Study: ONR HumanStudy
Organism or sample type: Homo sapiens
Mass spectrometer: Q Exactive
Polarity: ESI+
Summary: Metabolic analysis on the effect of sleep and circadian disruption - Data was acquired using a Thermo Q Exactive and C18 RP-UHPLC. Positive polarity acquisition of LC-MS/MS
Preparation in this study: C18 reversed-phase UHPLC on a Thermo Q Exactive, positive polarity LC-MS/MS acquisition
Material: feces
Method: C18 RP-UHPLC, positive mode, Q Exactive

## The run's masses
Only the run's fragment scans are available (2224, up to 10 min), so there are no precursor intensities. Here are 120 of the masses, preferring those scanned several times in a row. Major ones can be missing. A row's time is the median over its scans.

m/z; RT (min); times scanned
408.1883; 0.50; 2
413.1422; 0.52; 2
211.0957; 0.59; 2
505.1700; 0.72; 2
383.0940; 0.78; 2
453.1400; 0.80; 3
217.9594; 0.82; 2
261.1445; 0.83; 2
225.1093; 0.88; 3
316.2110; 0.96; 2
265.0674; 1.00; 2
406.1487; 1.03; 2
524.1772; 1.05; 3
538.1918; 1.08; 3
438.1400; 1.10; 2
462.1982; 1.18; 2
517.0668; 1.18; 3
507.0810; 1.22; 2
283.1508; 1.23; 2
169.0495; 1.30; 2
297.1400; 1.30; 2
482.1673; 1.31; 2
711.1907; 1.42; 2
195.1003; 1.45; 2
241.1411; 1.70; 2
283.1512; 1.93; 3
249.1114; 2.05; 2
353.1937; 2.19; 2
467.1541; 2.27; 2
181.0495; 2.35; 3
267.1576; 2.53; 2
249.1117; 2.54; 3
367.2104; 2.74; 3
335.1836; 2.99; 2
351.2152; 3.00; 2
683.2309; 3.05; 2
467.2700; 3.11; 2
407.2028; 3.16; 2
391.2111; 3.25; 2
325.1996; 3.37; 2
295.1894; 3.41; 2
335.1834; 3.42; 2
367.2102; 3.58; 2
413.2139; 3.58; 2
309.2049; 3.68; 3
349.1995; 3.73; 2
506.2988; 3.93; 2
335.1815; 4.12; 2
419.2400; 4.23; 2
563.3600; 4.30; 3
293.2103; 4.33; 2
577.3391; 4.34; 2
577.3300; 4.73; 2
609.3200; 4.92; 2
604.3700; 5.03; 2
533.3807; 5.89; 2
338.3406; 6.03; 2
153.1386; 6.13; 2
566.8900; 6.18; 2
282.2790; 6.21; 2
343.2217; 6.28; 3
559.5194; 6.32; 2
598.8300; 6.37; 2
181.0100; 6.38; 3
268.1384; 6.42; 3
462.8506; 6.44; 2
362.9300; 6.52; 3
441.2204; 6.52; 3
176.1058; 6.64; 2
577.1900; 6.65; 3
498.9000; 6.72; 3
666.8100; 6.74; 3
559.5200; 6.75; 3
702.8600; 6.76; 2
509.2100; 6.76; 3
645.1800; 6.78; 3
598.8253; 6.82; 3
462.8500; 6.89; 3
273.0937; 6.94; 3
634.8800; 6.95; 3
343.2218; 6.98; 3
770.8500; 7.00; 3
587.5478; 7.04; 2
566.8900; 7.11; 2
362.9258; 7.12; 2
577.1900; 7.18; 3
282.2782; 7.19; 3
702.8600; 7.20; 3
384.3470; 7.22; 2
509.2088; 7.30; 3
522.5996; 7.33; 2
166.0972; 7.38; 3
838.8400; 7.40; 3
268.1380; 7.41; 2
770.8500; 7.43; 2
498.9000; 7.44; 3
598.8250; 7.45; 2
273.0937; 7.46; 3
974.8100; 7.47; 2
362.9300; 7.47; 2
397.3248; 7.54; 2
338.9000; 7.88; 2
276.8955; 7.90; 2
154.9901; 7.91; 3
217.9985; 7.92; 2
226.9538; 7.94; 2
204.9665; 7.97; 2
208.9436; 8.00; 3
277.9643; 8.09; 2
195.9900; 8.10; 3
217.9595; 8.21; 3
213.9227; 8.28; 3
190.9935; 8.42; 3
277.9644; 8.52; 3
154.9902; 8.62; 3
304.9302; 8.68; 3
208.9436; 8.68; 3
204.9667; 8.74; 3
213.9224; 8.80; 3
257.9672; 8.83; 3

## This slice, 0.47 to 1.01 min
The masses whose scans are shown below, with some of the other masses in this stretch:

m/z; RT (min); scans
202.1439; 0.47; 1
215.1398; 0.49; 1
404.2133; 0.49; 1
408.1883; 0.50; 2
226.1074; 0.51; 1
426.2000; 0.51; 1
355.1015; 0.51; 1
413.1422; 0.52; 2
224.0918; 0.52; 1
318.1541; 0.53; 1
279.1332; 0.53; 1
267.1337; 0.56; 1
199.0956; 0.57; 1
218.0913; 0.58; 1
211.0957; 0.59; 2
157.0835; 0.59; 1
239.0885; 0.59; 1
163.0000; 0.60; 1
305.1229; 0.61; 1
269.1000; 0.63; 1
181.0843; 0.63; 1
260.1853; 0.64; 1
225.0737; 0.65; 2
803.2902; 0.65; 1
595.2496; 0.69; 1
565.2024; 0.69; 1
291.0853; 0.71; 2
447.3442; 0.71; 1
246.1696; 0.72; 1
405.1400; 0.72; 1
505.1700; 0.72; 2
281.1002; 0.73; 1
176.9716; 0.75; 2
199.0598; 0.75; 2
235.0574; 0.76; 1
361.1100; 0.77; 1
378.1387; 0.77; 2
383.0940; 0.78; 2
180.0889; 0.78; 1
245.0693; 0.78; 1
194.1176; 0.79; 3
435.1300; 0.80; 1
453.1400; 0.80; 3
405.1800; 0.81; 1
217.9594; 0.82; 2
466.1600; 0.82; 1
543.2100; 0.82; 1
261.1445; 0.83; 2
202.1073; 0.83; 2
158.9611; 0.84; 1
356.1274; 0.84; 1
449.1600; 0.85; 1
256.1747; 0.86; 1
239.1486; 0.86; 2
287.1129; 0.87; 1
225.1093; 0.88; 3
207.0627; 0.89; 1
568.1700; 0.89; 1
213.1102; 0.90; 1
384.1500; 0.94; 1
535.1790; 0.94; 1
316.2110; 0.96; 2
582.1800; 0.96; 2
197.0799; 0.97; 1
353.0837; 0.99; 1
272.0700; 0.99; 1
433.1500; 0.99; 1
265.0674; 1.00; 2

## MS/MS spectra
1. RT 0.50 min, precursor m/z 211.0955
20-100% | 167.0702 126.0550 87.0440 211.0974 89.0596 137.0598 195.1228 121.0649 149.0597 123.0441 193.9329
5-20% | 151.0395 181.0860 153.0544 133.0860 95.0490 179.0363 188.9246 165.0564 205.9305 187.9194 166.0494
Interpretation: Tentative composition C11H15O4+.
Peaks: m/z 87.0440 C4H7O2+; m/z 89.0596 C4H9O2+; m/z 95.0490 C6H7O+; m/z 121.0649 C8H9O+ (loss of C3H6O3); m/z 123.0441 C7H7O2+ (loss of C4H8O2); m/z 137.0598 C8H9O2+ (loss of C3H6O2); m/z 149.0597 C9H9O2+ (loss of C2H6O2); m/z 151.0395 C8H7O3+ (loss of C3H8O); m/z 153.0544 C8H9O3+ (loss of C3H6O); m/z 167.0702 C9H11O3+ (loss of C2H4O); m/z 181.0860 C10H13O3+ (loss of CH2O); m/z 211.0974 C11H15O4+ precursor

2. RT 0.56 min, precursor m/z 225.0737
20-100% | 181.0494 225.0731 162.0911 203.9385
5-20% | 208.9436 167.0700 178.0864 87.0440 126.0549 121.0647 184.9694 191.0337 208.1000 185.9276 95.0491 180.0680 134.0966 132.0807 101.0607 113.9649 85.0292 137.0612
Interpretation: Small ions: 132.0807 C9H10N+, 101.0607 C5H9O2+, 87.0440 C4H7O2+, 85.0292 C4H5O2+.

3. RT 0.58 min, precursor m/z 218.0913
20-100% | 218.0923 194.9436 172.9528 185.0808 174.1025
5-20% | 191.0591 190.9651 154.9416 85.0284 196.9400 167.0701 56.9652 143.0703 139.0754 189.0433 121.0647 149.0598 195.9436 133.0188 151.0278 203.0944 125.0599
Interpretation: Neutral losses: CO2 to 174.1025. Small ions: 85.0284 C4H5O2+.

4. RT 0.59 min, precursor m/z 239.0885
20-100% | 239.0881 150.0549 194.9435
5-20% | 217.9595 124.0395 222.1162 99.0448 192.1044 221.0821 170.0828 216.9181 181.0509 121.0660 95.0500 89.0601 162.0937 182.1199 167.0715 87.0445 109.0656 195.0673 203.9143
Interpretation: Tentative composition C10H16NaO5+. A better scan would help confirm this.

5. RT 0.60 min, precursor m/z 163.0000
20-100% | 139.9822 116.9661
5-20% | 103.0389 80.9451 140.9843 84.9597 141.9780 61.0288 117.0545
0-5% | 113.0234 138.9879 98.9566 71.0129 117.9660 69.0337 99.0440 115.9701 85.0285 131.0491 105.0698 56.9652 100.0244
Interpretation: Reads as inorganic or metal-containing ion.

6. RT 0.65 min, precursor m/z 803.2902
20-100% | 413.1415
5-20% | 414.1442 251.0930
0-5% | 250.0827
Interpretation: [2M+Na]+ of C17H26O10; a weak lead is COc1cc(CC(O)CO)cc(OC)c1OC1OC(CO)C(O)C(O)C1O or something close to it. Another ion of the same compound would help confirm this.
Peaks: m/z 251.0930 C13H15O5+

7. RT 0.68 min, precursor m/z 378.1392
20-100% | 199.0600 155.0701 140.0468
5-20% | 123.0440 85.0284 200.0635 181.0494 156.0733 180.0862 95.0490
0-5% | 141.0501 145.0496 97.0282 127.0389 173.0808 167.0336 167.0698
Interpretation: Glucosyringic acid, COc1cc(C(=O)O)cc(OC)c1OC1OC(CO)C(O)C(O)C1O or a close isomer (C15H20O10, [M+NH4]+). Class: Tannins.
Peaks: m/z 85.0284 C4H5O2+; m/z 95.0490 C6H7O+; m/z 123.0440 C7H7O2+; m/z 140.0468 C7H8O3+•; m/z 145.0496 C6H9O4+; m/z 155.0701 C8H11O3+; m/z 180.0862 C6H14NO5+; m/z 181.0494 C9H9O4+; m/z 199.0600 C9H11O5+
Ranked candidates for C15H20O10 [M+NH4]+: Glucosyringic acid, COc1cc(C(=O)O)cc(OC)c1OC1OC(CO)C(O)C(O)C1O: 0.40; Benzoic acid + 1O, 2MeO, O-Hex, COc1cc(C(=O)OC2OC(CO)C(O)C(O)C2O)cc(OC)c1O: 0.12; not listed: 0.48

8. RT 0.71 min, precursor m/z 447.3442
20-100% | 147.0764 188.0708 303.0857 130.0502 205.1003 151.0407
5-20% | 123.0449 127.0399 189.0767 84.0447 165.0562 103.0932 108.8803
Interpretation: Small ions: 130.0502 C5H8NO3+, 123.0449 C7H7O2+, 84.0447 C4H6NO+.

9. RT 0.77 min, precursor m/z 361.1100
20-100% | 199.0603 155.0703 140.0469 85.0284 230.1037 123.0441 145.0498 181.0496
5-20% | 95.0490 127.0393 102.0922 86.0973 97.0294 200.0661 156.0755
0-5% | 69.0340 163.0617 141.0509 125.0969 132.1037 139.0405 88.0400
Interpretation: Comes out with scan 7, and the two masses fit one molecule, C15H20O10, as [M+NH4]+ there and [M+H]+ here. Without that clue: Small ions: 102.0922 C5H12NO+, 97.0294 C5H5O2+, 86.0973 C5H12N+, 85.0284 C4H5O2+.

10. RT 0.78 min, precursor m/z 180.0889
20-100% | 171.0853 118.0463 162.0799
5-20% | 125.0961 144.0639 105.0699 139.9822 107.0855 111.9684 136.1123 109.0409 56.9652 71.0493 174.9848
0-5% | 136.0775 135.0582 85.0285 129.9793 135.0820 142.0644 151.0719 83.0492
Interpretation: Small ions: 107.0855 C8H11+, 105.0699 C8H9+.

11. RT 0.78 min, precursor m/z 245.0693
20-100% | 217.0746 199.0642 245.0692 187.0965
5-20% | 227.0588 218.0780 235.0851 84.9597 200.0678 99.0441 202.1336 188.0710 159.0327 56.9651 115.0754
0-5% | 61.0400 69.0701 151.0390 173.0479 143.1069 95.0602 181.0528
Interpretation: Reads as metal adduct ion.

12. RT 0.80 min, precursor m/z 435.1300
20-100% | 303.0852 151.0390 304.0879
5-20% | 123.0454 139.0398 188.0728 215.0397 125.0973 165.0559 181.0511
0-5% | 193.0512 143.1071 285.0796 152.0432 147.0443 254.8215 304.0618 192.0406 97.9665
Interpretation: Ion C21H23O10+, likely [M+H]+ of C21H22O10; structure open.
Peaks: m/z 125.0973 C8H13O+; m/z 139.0398 C7H7O3+; m/z 143.1071 C8H15O2+; m/z 151.0390 C8H7O3+; m/z 215.0397 C5H11O9+; m/z 285.0796 C9H17O10+; m/z 303.0852 C16H15O6+
Ranked candidates for C21H22O10 [M+H]+: OCC1OC2(Cc3c(cc(O)c4c3OC(c3ccc(O)c(O)c3)C(O)C4)O2)C(O)C1O: 0.10; Oc1ccc(C2Oc3c(c(O)cc4c3CC3(OCC(O)C(O)C3O)O4)CC2O)cc1O: 0.08; not listed: 0.82

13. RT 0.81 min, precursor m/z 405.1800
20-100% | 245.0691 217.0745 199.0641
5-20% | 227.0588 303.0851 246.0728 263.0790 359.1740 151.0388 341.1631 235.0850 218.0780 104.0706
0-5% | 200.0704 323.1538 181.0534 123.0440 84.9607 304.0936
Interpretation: Candidate ion formulas, none certain: C16H29N4O6S+ 0.10. Small ions: 104.0706 C4H10NO2+.

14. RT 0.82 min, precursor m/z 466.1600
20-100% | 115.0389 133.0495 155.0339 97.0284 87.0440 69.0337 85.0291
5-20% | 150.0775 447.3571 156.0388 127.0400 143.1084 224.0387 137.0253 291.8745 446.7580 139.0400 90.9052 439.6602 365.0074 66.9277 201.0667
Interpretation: Candidate ion formulas, none certain: C24H24N3O7+ 0.18. Small ions: 115.0389 C5H7O3+, 87.0440 C4H7O2+, 85.0291 C4H5O2+.

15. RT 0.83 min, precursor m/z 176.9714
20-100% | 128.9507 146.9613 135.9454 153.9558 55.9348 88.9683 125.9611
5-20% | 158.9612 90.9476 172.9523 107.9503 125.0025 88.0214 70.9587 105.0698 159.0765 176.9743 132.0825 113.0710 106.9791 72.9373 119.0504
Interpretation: Reads as inorganic or metal-containing ion.

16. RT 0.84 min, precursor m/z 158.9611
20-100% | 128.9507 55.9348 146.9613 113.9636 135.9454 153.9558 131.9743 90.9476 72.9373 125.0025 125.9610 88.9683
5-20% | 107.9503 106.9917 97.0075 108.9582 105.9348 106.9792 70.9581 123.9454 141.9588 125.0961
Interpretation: Reads as inorganic or metal-containing ion.

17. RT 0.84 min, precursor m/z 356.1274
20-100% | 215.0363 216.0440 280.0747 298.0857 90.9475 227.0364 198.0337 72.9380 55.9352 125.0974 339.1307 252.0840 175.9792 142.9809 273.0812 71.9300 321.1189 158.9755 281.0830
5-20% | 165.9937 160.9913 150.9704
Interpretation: Probably not a sample metabolite as such: iron adduct ion, FeC16H28O5+.

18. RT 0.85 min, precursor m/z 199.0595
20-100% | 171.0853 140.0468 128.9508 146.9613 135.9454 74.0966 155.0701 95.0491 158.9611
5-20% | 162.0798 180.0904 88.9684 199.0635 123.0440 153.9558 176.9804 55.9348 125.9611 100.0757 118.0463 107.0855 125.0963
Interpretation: Ion C9H11O5+, likely [M+H]+ of C9H10O5; structure open. Much of the strong signal is not assigned to this ion.

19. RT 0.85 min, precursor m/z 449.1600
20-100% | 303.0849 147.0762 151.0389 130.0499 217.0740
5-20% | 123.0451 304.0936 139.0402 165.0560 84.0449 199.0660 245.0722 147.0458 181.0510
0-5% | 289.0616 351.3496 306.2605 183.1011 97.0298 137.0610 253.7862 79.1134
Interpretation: Small ions: 130.0499 C5H8NO3+, 123.0451 C7H7O2+, 84.0449 C4H6NO+.

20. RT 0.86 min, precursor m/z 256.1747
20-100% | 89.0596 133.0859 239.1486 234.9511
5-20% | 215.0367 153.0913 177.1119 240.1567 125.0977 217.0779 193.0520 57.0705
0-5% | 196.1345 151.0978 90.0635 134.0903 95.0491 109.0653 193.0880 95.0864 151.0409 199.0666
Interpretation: Tentatively pentaethylene glycol, OCCOCCOCCOCCOCCO (C10H22O6, [M+NH4]+).
Peaks: m/z 57.0705 C4H9+; m/z 89.0596 C4H9O2+; m/z 95.0491 C6H7O+; m/z 133.0859 C6H13O3+; m/z 153.0913 C9H13O2+; m/z 177.1119 C8H17O4+; m/z 239.1486 C10H23O6+ (loss of NH3)
Ranked candidates for C10H22O6 [M+NH4]+: pentaethylene glycol, OCCOCCOCCOCCOCCO: 0.61; not listed: 0.39

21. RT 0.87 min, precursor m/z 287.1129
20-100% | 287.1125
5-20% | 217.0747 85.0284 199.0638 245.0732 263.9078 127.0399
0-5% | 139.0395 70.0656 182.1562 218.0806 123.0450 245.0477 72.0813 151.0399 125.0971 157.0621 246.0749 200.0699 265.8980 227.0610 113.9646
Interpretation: Candidate ion formulas, none certain: C14H15N4O3+ 0.25. Small ions: 139.0395 C7H7O3+, 125.0971 C8H13O+, 123.0450 C7H7O2+, 85.0284 C4H5O2+, 72.0813 C4H10N+, 70.0656 C4H8N+. Commonly read as 70.0656 (proline immonium), though other structures fit.

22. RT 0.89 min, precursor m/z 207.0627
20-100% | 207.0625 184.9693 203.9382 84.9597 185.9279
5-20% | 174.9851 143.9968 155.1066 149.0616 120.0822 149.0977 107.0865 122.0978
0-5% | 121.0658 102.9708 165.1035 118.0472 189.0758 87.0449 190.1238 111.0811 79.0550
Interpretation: Small ions: 121.0658 C8H9O+, 107.0865 C8H11+.

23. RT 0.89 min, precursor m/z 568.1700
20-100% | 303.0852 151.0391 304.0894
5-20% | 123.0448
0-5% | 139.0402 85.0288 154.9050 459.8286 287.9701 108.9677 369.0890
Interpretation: Tentative composition C25H30NO14+. A better scan would help confirm this.
Peaks: m/z 123.0448 C7H7O2+; m/z 151.0391 C8H7O3+; m/z 303.0852 C16H15O6+

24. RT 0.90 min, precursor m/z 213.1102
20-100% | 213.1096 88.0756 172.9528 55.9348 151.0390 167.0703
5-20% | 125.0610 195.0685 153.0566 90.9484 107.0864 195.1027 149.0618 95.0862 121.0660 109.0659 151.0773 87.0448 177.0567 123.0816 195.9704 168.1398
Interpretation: Small ions: 88.0756 C4H10NO+, 87.0448 C4H7O2+.

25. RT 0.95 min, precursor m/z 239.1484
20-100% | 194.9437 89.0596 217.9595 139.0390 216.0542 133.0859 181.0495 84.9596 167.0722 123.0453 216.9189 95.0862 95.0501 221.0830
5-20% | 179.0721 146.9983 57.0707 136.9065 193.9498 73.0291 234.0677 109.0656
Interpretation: Appears at about the same time as scan 20, and together they fit one molecule, C10H22O6, as [M+NH4]+ there and [M+H]+ here. The ion is then C10H23O6+.

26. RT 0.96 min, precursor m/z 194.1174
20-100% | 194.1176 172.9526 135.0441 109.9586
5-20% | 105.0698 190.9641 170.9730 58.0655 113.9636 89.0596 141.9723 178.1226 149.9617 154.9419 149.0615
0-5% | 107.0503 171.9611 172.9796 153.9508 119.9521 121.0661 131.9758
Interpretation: Ion C11H16NO2+, likely [M+H]+ of C11H15NO2; structure open.

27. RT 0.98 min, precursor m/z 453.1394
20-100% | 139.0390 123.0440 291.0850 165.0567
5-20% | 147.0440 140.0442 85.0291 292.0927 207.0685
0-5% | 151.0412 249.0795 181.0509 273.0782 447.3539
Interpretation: [M+H]+ of C21H24O11; a weak lead is Catechin 7-O-glucopyranoside, OCC1OC(Oc2cc(O)c3c(c2)OC(c2ccc(O)c(O)c2)C(O)C3)C(O)C(O)C1O or something close to it.
Peaks: m/z 85.0291 C4H5O2+; m/z 123.0440 C7H7O2+; m/z 139.0390 C7H7O3+; m/z 147.0440 C9H7O2+; m/z 291.0850 C15H15O6+

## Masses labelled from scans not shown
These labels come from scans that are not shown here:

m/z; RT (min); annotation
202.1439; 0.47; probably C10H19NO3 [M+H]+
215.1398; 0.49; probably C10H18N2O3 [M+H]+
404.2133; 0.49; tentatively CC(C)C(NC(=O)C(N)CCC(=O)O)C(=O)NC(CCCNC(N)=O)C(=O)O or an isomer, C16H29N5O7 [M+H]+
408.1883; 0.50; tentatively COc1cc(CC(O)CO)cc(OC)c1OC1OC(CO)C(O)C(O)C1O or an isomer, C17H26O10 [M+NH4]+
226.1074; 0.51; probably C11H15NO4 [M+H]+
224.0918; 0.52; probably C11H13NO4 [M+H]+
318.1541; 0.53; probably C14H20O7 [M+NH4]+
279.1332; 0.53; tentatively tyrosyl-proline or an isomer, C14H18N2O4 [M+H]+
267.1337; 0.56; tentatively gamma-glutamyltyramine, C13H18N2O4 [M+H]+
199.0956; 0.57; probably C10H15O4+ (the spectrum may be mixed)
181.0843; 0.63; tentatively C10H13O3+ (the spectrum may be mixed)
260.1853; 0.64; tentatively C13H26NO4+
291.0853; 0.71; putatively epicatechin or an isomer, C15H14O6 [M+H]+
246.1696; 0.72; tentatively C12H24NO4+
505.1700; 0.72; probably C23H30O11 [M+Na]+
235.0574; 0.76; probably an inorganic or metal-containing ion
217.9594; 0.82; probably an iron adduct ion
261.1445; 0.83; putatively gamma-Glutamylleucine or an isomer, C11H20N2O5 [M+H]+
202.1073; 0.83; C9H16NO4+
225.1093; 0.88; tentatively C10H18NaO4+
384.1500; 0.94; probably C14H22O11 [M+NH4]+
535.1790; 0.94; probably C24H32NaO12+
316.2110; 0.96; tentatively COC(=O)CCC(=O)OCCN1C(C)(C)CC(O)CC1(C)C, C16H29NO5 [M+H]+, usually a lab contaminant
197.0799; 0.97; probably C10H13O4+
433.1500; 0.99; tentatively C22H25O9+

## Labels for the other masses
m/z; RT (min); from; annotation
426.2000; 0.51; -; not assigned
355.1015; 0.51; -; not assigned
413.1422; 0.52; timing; probably [M+Na]+ of the molecule that gives 408.1883 (tentatively COc1cc(CC(O)CO)cc(OC)c1OC1OC(CO)C(O)C(O)C1O or an isomer)
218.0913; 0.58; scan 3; not assigned
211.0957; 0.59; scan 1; tentatively C11H15O4+
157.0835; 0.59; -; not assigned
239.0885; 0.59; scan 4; tentatively C10H16NaO5+
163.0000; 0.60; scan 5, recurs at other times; probably an inorganic or metal-containing ion (perhaps background, or a peak's tail)
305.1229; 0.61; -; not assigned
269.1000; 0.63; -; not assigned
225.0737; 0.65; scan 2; not assigned
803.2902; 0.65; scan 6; tentatively COc1cc(CC(O)CO)cc(OC)c1OC1OC(CO)C(O)C(O)C1O or an isomer, C17H26O10 [2M+Na]+
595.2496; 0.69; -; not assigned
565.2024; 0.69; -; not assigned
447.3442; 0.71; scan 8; not assigned
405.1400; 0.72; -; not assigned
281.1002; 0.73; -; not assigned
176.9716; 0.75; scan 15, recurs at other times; probably an inorganic or metal-containing ion (perhaps background, or a peak's tail)
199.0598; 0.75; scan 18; probably C9H10O5 [M+H]+ (the spectrum may be mixed)
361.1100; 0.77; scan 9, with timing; probably [M+H]+ of the molecule that gives 378.1387 (Glucosyringic acid or an isomer)
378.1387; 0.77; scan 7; Glucosyringic acid or an isomer, C15H20O10 [M+NH4]+
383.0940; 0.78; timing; probably [M+Na]+ of the molecule that gives 378.1387 (Glucosyringic acid or an isomer)
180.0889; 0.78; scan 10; not assigned
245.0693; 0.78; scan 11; probably a metal adduct ion
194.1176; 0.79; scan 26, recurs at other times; probably C11H15NO2 [M+H]+ (perhaps background, or a peak's tail)
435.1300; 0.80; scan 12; probably C21H22O10 [M+H]+
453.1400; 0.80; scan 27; tentatively Catechin 7-O-glucopyranoside or an isomer, C21H24O11 [M+H]+
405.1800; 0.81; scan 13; not assigned
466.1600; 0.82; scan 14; not assigned
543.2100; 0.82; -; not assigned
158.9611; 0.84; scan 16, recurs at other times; probably an inorganic or metal-containing ion (perhaps background, or a peak's tail)
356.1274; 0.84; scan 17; probably an iron adduct ion
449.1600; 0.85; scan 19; not assigned
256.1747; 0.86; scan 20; tentatively pentaethylene glycol, C10H22O6 [M+NH4]+, usually a lab contaminant
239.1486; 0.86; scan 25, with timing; probably [M+H]+ of the molecule that gives 256.1747 (tentatively pentaethylene glycol), usually a lab contaminant
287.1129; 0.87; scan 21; not assigned
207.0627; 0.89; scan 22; not assigned
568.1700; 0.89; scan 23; tentatively C25H30NO14+
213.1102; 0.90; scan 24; not assigned
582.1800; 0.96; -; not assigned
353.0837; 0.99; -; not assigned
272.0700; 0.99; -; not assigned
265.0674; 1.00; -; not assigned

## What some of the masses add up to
- At 0.50 min, 2 masses probably come from one molecule, tentatively COc1cc(CC(O)CO)cc(OC)c1OC1OC(CO)C(O)C(O)C1O or an isomer (C17H26O10): 408.1883 [M+NH4]+ and 413.1422 [M+Na]+.
- At 0.77 min, 3 masses probably come from one molecule, Glucosyringic acid or an isomer (C15H20O10): 378.1387 [M+NH4]+, 361.1100 [M+H]+ and 383.0940 [M+Na]+.
- At 0.86 min, 2 masses probably come from one molecule, tentatively pentaethylene glycol (C10H22O6), usually a lab contaminant: 256.1747 [M+NH4]+ and 239.1486 [M+H]+.